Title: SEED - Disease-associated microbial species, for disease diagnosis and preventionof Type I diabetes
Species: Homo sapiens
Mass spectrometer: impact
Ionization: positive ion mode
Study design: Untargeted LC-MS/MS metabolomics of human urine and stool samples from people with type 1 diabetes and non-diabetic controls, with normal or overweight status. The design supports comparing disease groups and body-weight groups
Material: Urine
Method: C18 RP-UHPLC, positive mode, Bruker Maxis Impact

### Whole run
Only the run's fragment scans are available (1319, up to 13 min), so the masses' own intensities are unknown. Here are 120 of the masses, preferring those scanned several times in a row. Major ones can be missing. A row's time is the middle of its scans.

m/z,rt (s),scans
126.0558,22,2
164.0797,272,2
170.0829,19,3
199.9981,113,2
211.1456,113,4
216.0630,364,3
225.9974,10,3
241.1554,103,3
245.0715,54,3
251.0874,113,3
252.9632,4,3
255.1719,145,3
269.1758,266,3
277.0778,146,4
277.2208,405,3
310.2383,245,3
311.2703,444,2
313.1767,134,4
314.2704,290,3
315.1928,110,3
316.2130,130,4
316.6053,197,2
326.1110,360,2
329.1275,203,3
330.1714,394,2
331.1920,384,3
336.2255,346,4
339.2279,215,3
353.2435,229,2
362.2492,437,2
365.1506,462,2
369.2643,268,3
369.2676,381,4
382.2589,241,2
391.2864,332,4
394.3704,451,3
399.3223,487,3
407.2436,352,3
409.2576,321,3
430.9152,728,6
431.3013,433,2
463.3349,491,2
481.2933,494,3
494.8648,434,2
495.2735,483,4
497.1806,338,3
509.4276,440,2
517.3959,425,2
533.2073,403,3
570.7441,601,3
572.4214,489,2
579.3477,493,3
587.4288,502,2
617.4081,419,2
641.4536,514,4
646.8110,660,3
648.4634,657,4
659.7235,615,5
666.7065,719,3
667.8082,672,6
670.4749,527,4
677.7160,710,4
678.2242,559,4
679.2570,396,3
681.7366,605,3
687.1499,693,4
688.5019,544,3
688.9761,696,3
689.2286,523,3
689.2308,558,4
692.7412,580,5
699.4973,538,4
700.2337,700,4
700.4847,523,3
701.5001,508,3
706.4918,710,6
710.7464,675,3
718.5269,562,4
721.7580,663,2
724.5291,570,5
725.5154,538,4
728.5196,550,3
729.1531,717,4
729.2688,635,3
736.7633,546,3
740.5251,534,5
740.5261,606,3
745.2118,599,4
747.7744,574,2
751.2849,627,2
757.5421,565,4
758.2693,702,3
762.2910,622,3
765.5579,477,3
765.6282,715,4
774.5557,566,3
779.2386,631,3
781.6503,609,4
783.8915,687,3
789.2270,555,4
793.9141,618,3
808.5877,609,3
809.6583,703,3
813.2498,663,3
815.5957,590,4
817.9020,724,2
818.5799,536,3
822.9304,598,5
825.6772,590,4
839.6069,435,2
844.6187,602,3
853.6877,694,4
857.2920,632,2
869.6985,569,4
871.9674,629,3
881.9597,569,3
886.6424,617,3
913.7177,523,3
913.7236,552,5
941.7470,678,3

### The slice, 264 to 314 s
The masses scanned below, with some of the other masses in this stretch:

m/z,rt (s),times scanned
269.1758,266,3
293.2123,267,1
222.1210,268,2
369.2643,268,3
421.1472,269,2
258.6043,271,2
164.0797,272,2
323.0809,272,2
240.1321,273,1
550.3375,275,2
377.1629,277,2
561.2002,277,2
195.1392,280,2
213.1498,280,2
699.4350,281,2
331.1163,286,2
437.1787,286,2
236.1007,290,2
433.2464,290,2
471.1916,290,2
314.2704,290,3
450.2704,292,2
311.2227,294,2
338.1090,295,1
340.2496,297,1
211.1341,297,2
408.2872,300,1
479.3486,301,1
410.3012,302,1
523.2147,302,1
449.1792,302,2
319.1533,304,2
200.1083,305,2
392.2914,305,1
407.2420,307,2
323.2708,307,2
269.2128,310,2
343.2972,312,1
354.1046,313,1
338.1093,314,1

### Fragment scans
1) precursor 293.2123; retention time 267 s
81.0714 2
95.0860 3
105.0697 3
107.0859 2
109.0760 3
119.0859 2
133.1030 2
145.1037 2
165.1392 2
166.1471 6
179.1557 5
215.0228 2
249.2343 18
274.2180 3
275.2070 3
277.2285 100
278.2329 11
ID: Ion formula probably C18H29O3+. A better scan would help confirm this. Much of the strong signal is not assigned to this ion.

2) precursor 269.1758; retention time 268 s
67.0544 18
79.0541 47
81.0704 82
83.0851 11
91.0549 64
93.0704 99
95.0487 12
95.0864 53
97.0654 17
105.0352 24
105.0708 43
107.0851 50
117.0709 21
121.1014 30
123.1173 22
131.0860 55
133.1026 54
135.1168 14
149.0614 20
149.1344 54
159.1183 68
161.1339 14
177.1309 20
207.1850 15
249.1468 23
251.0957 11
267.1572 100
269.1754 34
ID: Ion formula probably C15H25O4+. A better scan would help confirm this.
Peaks: 67.0544: C5H7+ | 79.0541: C6H7+ | 81.0704: C6H9+ | 83.0851: C6H11+ | 91.0549: C7H7+ | 93.0704: C7H9+ | 95.0487: C6H7O+ | 95.0864: C7H11+ | 97.0654: C6H9O+ | 105.0352: C7H5O+ | 105.0708: C8H9+ | 107.0851: C8H11+ | 117.0709: C9H9+ | 121.1014: C9H13+ | 123.1173: C9H15+ | 131.0860: C10H11+ | 133.1026: C10H13+ | 135.1168: C10H15+ | 149.1344: C11H17+ | 159.1183: C12H15+ | 161.1339: C12H17+ | 269.1754: C15H25O4+ (precursor)

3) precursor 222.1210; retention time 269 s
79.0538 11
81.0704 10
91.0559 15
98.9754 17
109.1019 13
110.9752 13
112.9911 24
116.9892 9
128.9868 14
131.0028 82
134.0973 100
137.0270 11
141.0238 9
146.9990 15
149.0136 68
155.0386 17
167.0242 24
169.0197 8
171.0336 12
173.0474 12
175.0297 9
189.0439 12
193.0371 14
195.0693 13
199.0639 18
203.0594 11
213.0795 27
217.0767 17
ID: No confident match or formula.

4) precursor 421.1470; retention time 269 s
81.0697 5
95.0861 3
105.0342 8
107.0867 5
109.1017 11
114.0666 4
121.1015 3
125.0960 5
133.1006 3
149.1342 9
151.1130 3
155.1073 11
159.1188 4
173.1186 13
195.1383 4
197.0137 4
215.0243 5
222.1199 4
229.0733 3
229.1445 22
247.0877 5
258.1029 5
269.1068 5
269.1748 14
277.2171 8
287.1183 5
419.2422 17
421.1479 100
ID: Low-mass fragments fit 149.1342 C11H17+, 107.0867 C8H11+.

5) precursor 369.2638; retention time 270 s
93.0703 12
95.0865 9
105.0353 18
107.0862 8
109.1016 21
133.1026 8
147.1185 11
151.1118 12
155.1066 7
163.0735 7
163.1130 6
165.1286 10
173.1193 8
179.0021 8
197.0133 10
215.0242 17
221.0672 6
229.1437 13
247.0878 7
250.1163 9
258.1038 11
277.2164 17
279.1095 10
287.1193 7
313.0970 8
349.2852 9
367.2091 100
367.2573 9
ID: Ion formula probably C21H37O5+. A better scan would help confirm this.

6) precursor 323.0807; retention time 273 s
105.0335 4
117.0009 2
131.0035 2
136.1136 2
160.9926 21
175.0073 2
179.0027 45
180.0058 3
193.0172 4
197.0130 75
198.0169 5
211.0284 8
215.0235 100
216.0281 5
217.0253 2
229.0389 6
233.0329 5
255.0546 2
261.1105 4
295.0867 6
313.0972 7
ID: Reads as metal adduct ion.

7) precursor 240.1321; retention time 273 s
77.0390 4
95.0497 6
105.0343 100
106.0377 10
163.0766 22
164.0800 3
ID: Candidate ion formulas, none certain: C11H18N3O3+ 0.13.

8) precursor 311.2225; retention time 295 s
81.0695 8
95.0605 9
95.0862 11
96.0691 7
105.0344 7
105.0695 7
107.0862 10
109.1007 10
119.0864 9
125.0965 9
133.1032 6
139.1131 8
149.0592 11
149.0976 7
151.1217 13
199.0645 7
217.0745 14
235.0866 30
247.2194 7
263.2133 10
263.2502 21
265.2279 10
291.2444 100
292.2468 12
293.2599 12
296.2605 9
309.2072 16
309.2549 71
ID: Ion formula probably C18H31O4+. Much of the strong signal is not assigned to this ion.

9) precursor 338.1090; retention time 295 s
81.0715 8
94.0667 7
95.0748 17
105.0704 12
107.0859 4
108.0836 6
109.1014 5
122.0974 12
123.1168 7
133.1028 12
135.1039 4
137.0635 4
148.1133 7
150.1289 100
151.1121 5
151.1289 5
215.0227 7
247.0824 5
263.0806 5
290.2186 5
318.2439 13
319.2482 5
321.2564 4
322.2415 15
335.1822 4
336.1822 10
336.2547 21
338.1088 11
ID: Low-mass fragments fit 150.1289 C10H16N+, 122.0974 C8H12N+, 94.0667 C6H8N+, 81.0715 C6H9+.

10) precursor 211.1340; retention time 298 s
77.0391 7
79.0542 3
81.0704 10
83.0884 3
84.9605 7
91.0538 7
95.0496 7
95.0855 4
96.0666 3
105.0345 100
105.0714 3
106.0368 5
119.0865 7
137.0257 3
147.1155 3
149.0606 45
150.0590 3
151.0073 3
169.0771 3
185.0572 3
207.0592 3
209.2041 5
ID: Likely formula C12H18O3 ([M+H]+, ion C12H19O3+).
Peaks: 77.0391: C6H5+ | 81.0704: C6H9+ | 91.0538: C7H7+ | 95.0496: C6H7O+ | 95.0855: C7H11+ | 105.0345: C7H5O+ | 119.0865: C9H11+ (loss of C3H8O3) | 149.0606: C9H9O2+

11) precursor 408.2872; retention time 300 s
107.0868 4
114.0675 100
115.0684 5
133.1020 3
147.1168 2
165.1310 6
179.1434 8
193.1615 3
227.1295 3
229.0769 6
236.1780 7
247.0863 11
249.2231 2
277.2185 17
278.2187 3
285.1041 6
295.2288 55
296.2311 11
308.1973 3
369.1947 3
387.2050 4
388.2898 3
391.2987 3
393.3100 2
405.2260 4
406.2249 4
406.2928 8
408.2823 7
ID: Candidate ion formulas, none certain: C22H38N3O4+ 0.14.

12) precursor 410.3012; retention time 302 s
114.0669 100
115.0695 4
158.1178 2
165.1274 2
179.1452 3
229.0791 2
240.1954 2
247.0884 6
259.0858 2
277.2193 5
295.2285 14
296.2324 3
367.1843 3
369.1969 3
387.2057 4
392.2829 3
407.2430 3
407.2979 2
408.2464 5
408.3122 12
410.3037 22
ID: Candidate ion formulas, none certain: C22H40N3O4+ 0.11.

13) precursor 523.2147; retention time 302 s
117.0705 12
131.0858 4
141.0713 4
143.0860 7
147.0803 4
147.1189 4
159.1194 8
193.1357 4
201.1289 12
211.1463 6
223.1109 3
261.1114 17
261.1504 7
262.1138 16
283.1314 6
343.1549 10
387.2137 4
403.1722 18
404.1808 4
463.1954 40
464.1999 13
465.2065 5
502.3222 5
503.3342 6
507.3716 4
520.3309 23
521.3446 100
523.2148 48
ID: Likely formula C24H36O11 ([M+Na]+, ion C24H36NaO11+).

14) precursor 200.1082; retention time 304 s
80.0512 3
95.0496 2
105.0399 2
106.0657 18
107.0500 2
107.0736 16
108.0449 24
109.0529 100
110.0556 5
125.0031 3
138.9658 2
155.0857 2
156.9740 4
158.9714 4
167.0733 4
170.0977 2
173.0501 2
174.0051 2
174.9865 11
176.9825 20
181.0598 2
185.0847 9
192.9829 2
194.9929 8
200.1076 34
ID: Likely formula C13H13NO ([M+H]+, ion C13H14NO+).
Peaks: 106.0657: C7H8N+ (loss of C6H6O) | 108.0449: C6H6NO+ (loss of C7H8) | 200.1076: C13H14NO+ (precursor)

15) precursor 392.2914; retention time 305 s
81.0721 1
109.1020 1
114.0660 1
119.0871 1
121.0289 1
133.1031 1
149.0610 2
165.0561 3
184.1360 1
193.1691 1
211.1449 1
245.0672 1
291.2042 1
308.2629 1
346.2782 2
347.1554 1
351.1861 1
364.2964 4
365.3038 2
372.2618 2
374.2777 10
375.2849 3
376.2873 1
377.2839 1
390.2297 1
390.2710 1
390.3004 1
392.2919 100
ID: Neutral losses: H2O to 374.2777, CO to 364.2964. Candidate ion formulas, none certain: C22H38N3O3+ 0.90. The first would be C22H37N3O3 as [M+H]+. Under C22H38N3O3+: fragments: 374.2777 C22H36N3O2+, 364.2964 C21H38N3O2+, 291.2042 C17H27N2O2+, 211.1449 C11H19N2O2+, 193.1691 C12H21N2+, 165.0561 C9H9O3+, 149.0610 C9H9O2+, 133.1031 C10H13+, 121.0289 C7H5O2+, 119.0871 C9H11+, 114.0660 C4H8N3O+, 109.1020 C8H13+.

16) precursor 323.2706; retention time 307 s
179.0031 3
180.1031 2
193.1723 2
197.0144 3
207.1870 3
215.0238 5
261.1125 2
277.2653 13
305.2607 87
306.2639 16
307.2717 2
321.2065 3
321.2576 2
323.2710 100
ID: Likely formula C19H34N2O2 ([M+H]+, ion C19H35N2O2+).
Peaks: 277.2653: C18H33N2+ (loss of CH2O2) | 305.2607: C19H33N2O+ (loss of H2O) | 323.2710: C19H35N2O2+ (precursor)

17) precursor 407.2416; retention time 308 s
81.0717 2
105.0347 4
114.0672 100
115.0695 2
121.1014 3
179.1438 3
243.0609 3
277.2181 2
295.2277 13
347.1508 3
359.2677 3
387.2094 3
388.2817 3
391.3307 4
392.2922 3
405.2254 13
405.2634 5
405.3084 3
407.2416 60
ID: Candidate ion formulas, none certain: C23H35O6+ 0.31.

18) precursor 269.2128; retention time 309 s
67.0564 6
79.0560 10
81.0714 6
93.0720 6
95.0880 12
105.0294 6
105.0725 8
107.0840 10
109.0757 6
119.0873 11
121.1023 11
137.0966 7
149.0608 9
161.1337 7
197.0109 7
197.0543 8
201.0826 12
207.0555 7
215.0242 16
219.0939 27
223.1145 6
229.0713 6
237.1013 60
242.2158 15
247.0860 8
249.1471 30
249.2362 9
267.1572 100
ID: Low-mass fragments fit 121.1023 C9H13+, 81.0714 C6H9+, 79.0560 C6H7+.

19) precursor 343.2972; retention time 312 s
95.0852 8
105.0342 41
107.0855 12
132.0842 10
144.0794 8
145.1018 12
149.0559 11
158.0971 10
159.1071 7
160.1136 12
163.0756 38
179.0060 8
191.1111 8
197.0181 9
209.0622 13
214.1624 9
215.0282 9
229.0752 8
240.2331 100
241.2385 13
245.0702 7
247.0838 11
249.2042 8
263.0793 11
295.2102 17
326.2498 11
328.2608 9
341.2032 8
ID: Ion formula probably C19H39N2O3+.
Peaks: 95.0852: C7H11+ | 105.0342: C7H5O+ | 107.0855: C8H11+ | 144.0794: C10H10N+ | 145.1018: C11H13+ | 158.0971: C11H12N+ | 160.1136: C11H14N+ | 163.0756: C10H11O2+ | 240.2331: C15H30NO+

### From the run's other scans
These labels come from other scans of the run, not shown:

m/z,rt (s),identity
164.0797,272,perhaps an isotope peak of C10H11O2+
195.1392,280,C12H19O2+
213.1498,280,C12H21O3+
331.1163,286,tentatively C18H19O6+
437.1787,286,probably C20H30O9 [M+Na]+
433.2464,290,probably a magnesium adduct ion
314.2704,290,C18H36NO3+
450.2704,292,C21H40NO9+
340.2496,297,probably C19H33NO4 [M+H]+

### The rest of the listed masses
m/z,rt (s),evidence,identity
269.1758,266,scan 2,tentatively C15H25O4+
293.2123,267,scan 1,tentatively C18H29O3+ (the spectrum may be mixed)
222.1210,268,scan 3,no label
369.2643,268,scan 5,tentatively C21H37O5+
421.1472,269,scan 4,no label
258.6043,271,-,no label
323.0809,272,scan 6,probably a metal adduct ion
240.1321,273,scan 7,no label
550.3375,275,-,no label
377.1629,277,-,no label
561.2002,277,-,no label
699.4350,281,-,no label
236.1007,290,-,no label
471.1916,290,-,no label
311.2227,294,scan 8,tentatively C18H31O4+ (the spectrum may be mixed)
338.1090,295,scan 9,no label
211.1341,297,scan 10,probably C12H18O3 [M+H]+
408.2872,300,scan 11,no label
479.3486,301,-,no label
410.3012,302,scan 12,no label
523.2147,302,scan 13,probably C24H36O11 [M+Na]+
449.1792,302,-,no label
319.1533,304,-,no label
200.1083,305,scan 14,probably C13H13NO [M+H]+
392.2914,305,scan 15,no label
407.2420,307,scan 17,no label
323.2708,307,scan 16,probably C19H34N2O2 [M+H]+
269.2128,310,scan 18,no label
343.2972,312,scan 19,tentatively C19H39N2O3+
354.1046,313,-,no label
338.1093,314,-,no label